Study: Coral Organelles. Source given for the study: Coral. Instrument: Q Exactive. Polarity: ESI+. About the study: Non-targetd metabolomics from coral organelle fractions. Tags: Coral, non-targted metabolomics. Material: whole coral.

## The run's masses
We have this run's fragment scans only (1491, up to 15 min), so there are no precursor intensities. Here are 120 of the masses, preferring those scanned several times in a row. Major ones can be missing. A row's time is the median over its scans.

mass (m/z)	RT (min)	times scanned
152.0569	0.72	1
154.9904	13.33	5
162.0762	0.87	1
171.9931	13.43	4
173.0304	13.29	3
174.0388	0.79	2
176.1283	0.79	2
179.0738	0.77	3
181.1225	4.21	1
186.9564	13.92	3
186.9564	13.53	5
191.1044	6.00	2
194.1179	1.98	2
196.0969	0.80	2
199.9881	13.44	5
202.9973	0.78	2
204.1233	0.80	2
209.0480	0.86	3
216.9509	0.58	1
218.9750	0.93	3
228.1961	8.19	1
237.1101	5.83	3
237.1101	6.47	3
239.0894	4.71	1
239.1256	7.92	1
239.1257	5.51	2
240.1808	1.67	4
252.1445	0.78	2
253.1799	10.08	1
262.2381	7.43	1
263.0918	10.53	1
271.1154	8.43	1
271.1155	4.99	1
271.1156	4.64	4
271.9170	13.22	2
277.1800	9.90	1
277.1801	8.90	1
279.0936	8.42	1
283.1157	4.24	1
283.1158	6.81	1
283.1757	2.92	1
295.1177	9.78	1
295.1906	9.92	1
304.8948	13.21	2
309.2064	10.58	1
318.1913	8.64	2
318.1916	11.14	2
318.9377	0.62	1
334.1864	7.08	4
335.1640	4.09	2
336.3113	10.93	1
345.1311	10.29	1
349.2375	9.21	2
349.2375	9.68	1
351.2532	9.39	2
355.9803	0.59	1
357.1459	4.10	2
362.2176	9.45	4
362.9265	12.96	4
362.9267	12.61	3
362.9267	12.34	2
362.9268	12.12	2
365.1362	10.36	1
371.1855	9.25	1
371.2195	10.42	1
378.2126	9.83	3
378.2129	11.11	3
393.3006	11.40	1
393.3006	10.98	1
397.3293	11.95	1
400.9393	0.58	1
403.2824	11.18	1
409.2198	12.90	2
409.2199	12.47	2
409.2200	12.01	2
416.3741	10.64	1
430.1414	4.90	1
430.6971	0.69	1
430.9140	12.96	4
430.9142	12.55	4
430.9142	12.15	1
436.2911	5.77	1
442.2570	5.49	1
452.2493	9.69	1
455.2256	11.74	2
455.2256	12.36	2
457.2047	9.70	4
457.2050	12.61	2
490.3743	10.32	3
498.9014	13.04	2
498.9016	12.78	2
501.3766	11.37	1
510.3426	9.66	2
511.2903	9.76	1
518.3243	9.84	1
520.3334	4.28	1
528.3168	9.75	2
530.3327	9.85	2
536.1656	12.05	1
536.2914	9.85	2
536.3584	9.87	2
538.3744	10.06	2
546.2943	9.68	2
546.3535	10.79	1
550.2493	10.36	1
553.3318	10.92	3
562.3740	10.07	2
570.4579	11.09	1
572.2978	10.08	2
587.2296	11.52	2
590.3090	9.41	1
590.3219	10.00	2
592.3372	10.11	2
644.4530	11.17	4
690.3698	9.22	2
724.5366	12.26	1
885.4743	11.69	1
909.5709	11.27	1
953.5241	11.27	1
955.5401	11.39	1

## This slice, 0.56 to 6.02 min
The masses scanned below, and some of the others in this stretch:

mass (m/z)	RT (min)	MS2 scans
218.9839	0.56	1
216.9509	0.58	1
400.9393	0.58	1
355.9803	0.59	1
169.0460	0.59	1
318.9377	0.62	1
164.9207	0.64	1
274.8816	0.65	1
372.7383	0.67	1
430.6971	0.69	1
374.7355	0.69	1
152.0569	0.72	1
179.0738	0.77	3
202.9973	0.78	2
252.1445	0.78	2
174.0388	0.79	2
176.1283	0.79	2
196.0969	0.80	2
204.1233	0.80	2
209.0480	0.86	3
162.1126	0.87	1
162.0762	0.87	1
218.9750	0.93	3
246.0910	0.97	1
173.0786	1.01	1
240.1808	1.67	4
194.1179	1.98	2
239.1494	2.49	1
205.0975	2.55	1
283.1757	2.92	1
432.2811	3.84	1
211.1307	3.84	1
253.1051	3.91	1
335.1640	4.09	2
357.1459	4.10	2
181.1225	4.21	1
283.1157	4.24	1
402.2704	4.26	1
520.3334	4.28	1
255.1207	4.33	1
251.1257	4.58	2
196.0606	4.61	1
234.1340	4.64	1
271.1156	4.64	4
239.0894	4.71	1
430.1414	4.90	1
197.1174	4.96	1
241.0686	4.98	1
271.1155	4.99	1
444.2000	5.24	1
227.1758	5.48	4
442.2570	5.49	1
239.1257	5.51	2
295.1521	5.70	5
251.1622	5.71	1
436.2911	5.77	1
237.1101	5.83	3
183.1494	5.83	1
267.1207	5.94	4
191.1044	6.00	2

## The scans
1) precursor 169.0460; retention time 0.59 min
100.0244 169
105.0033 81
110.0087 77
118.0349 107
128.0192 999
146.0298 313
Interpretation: Likely magnesium adduct ion: MgC5H9N2O3+.

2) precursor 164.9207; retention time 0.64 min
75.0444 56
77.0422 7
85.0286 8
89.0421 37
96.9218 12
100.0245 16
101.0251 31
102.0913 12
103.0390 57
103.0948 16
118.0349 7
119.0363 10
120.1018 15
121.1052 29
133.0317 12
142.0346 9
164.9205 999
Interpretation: No confident formula. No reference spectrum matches.

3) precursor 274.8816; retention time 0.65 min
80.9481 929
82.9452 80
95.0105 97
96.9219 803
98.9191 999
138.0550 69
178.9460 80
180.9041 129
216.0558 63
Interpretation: Reads as inorganic or metal-containing ion.

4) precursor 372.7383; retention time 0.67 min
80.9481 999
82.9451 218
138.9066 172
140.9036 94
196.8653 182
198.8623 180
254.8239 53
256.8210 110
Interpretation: Reads as inorganic or metal-containing ion.

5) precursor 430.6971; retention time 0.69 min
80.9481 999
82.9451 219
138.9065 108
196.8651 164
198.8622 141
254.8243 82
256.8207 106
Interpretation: Reads as inorganic or metal-containing ion.

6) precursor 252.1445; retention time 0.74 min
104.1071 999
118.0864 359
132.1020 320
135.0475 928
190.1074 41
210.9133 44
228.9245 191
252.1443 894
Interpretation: Small ions: 132.1020 C6H14NO2+, 118.0864 C5H12NO2+, 104.1071 C5H14NO+. Possible markers: 104.1071 (choline). No confident formula. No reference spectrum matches.

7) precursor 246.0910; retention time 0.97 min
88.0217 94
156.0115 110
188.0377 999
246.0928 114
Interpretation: Fragments: 188.0377 C7H10NO3S+, 156.0115 C6H6NO2S+, 88.0217 C3H6NS+. Level 4: C9H15N3O3S | [M+H]+.

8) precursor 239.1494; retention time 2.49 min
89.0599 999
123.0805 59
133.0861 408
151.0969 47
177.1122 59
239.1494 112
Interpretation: Assigned product ions: 177.1122 C8H17O4+, 133.0861 C6H13O3+, 89.0599 C4H9O2+. [M+H]+ of C10H22O6, probably pentaethylene glycol, OCCOCCOCCOCCOCCO. Class: Organooxygen compounds.
Candidates for C10H22O6 [M+H]+, with the chance of each: pentaethylene glycol, OCCOCCOCCOCCOCCO, p=0.87; not listed, p=0.13

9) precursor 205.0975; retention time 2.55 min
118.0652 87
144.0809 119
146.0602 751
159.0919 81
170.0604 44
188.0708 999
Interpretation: Neutral losses: H3N (ammonia) to 188.0708. Level 2: Tryptophan | C11H12N2O2 | [M+H]+ | NC(Cc1c[nH]c2ccccc12)C(=O)O Ambiguous: O=C(O)CNCc1c[nH]c2ccccc12 fits too.

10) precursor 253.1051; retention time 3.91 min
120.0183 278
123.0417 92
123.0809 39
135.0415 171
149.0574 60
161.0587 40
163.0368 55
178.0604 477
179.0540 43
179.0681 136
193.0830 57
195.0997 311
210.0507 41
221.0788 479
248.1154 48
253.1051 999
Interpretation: Precursor loses CH4O to 221.0788, C2H4O2 to 193.0830. Fragments: 221.0788 C10H14NaO4+, 195.0997 C9H16NaO3+, 135.0415 C6H8NaO2+. Tentative composition C11H18NaO5+.

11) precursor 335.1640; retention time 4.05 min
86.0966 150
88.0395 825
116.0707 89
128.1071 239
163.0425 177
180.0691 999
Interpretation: Likely formula C14H26N2O5S ([M+H]+, ion C14H27N2O5S+).

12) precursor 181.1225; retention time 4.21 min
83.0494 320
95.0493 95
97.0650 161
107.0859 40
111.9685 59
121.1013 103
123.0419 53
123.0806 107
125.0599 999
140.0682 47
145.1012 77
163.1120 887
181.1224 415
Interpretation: Assigned product ions: 163.1120 C11H15O+, 125.0599 C7H9O2+, 97.0650 C6H9O+, 83.0494 C5H7O+. Composition C11H17O2+; not identified further.

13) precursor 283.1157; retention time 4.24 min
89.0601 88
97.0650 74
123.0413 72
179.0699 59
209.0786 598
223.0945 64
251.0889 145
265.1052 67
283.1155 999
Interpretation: Fragments: 251.0889 C11H16NaO5+, 209.0786 C9H14NaO4+, 89.0601 C4H9O2+. Likely formula C12H20O6 ([M+Na]+, ion C12H20NaO6+).
Candidates for C12H20O6 [M+Na]+, with the chance of each: COC1(C)OC2C(O)C=CC(O)C2OC1(C)OC, p=0.04; dimethyl 3-hydroxy-3-(oxan-4-yl)pentanedioate, COC(=O)CC(O)(CC(=O)OC)C1CCOCC1, p=0.03; COC1(C)OC(C=O)C(C=CCO)OC1(C)OC (in silico), p=0.03; not listed, p=0.90

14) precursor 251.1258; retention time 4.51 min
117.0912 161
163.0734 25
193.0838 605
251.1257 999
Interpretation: Fragments: 193.0838 C9H14NaO3+, 163.0734 C8H12NaO2+, 117.0912 C6H13O2+. Likely formula C12H20O4 ([M+Na]+, ion C12H20NaO4+).

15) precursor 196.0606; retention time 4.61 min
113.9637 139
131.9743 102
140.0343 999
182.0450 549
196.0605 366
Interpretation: Fragment formulas: 182.0450 C8H8NO4+, 140.0343 C6H6NO3+. Likely formula C9H9NO4 ([M+H]+, ion C9H10NO4+). Class: Pyridines and derivatives.
Candidates for C9H9NO4 [M+H]+, with the chance of each: COC(=O)c1cccc(C(=O)OC)n1, p=0.37; not listed, p=0.63

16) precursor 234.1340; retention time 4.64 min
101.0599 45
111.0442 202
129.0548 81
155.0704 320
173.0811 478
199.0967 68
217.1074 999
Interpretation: Fragments: 217.1074 C10H17O5+, 199.0967 C10H15O4+, 173.0811 C8H13O4+, 155.0704 C8H11O3+, 129.0548 C6H9O3+, 111.0442 C6H7O2+. Composition C10H20NO5+; not identified further.

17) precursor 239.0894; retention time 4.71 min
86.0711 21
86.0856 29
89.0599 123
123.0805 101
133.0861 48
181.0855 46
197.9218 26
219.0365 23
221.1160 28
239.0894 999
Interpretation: Likely formula C10H16O5 ([M+Na]+, ion C10H16NaO5+). This ion alone may not settle the call.

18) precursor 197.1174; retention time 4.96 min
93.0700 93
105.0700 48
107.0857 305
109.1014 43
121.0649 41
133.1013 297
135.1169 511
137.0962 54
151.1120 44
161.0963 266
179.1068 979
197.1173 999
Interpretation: Assigned product ions: 179.1068 C11H15O2+, 135.1169 C10H15+. Level 2: Loliolide | C11H16O3 | [M+H]+ | CC1(C)CC(O)CC2(C)OC(=O)C=C12

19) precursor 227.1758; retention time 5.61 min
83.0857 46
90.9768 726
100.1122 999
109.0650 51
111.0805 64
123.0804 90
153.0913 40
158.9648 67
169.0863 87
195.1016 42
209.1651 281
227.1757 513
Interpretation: Precursor loses H2O to 209.1651. Assigned ions: 209.1651 C12H21N2O+, 111.0805 C7H11O+, 109.0650 C7H9O+, 100.1122 C6H14N+. Likely formula C12H22N2O2 ([M+H]+, ion C12H23N2O2+).
Candidates for C12H22N2O2 [M+H]+, with the chance of each: 1,8-diazacyclotetradecane-2,7-dione, O=C1CCCCC(=O)NCCCCCCN1, p=0.54; not listed, p=0.46

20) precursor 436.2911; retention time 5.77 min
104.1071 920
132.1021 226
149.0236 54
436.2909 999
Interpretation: Small ions: 132.1021 C6H14NO2+, 104.1071 C5H14NO+. Possible markers: 104.1071 (choline). Candidate ion formulas, none certain: C21H42NO8+ 0.75. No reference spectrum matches.

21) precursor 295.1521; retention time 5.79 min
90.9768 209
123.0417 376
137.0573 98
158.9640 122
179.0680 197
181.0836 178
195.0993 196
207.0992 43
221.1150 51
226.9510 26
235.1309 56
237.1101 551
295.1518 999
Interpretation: Precursor loses C2H4O2 to 235.1309. Fragments: 237.1101 C11H18NaO4+, 195.0993 C9H16NaO3+, 179.0680 C8H12NaO3+. Tentative composition C14H24NaO5+.

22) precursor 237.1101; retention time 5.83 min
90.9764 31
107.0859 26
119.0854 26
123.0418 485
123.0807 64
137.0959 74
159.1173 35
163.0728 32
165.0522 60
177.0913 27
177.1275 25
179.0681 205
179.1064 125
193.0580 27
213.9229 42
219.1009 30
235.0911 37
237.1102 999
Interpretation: Assigned product ions: 179.1064 C11H15O2+, 179.0681 C8H12NaO3+. Likely formula C11H18O4 ([M+Na]+, ion C11H18NaO4+).

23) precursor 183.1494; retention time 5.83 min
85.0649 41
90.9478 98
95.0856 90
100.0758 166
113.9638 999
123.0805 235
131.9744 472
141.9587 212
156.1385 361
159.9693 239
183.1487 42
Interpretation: Precursor loses HCN to 156.1385. Tentative composition C10H19N2O+. This scan alone may not settle the call. Much of the strong signal is not assigned to this ion.

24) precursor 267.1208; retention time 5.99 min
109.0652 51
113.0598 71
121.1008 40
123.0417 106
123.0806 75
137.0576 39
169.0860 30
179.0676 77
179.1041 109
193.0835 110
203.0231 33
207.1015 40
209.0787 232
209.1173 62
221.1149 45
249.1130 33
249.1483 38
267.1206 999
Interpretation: Precursor loses CH2O2 to 221.1149. Likely formula C12H20O5 ([M+Na]+, ion C12H20NaO5+).

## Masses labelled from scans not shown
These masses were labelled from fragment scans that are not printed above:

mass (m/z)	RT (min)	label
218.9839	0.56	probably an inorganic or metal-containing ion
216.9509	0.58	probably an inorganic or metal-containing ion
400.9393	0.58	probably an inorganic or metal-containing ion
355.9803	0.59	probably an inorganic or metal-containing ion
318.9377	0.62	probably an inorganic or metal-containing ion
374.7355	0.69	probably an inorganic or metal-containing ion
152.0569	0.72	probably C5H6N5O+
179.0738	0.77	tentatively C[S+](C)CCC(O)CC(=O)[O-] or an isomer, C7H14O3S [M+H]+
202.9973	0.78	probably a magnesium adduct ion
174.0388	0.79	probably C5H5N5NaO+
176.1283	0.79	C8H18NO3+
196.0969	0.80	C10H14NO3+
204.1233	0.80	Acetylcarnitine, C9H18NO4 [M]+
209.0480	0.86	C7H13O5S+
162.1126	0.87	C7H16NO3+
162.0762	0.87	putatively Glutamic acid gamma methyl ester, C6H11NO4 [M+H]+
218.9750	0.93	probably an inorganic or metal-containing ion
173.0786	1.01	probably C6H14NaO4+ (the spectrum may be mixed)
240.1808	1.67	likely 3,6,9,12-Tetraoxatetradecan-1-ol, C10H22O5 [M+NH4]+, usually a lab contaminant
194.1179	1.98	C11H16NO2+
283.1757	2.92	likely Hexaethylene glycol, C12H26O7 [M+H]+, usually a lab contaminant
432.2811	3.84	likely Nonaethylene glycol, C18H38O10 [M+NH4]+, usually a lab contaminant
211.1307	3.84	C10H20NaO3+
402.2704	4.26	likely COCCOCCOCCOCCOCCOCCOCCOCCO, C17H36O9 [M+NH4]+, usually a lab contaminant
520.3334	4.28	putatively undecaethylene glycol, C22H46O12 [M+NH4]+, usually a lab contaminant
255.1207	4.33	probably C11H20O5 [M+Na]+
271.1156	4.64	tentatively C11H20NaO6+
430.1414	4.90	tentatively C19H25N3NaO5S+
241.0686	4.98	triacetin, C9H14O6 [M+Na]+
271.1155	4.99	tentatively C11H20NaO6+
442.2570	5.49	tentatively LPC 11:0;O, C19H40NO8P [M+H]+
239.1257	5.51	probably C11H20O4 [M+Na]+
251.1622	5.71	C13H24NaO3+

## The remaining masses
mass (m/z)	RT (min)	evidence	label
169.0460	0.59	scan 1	probably a magnesium adduct ion
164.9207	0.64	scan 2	unknown
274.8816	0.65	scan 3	probably an inorganic or metal-containing ion
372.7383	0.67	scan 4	probably an inorganic or metal-containing ion
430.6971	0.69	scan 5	probably an inorganic or metal-containing ion
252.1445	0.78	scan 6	unknown
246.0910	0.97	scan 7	probably C9H15N3O3S [M+H]+
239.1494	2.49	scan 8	likely pentaethylene glycol, C10H22O6 [M+H]+, usually a lab contaminant
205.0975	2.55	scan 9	putatively Tryptophan or an isomer, C11H12N2O2 [M+H]+
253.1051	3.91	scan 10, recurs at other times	tentatively C11H18NaO5+ (perhaps background, or a peak's tail)
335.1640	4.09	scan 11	probably C14H26N2O5S [M+H]+
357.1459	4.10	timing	probably [M+Na]+ of the molecule that gives 335.1640 (C14H26N2O5S)
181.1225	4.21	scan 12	C11H17O2+
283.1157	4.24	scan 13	probably C12H20O6 [M+Na]+
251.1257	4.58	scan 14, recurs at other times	probably C12H20O4 [M+Na]+ (perhaps background, or a peak's tail)
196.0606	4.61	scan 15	probably C9H9NO4 [M+H]+
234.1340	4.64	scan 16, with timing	probably [M+NH4]+ of the molecule that gives 239.0894 (C10H16O5)
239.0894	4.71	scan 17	probably C10H16O5 [M+Na]+
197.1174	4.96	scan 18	putatively Loliolide, C11H16O3 [M+H]+
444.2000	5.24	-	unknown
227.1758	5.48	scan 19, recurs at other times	probably C12H22N2O2 [M+H]+ (perhaps background, or a peak's tail)
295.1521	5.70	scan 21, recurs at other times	tentatively C14H24NaO5+ (perhaps background, or a peak's tail)
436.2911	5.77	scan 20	unknown
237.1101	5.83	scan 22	probably C11H18O4 [M+Na]+
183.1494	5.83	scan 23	tentatively C10H19N2O+ (the spectrum may be mixed)
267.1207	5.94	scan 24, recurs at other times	probably C12H20O5 [M+Na]+ (perhaps background, or a peak's tail)
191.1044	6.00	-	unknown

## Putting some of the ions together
- At 4.09 min, 2 masses probably come from one molecule, C14H26N2O5S: 335.1640 [M+H]+ and 357.1459 [M+Na]+.
- At 4.71 min, 2 masses probably come from one molecule, C10H16O5: 239.0894 [M+Na]+ and 234.1340 [M+NH4]+.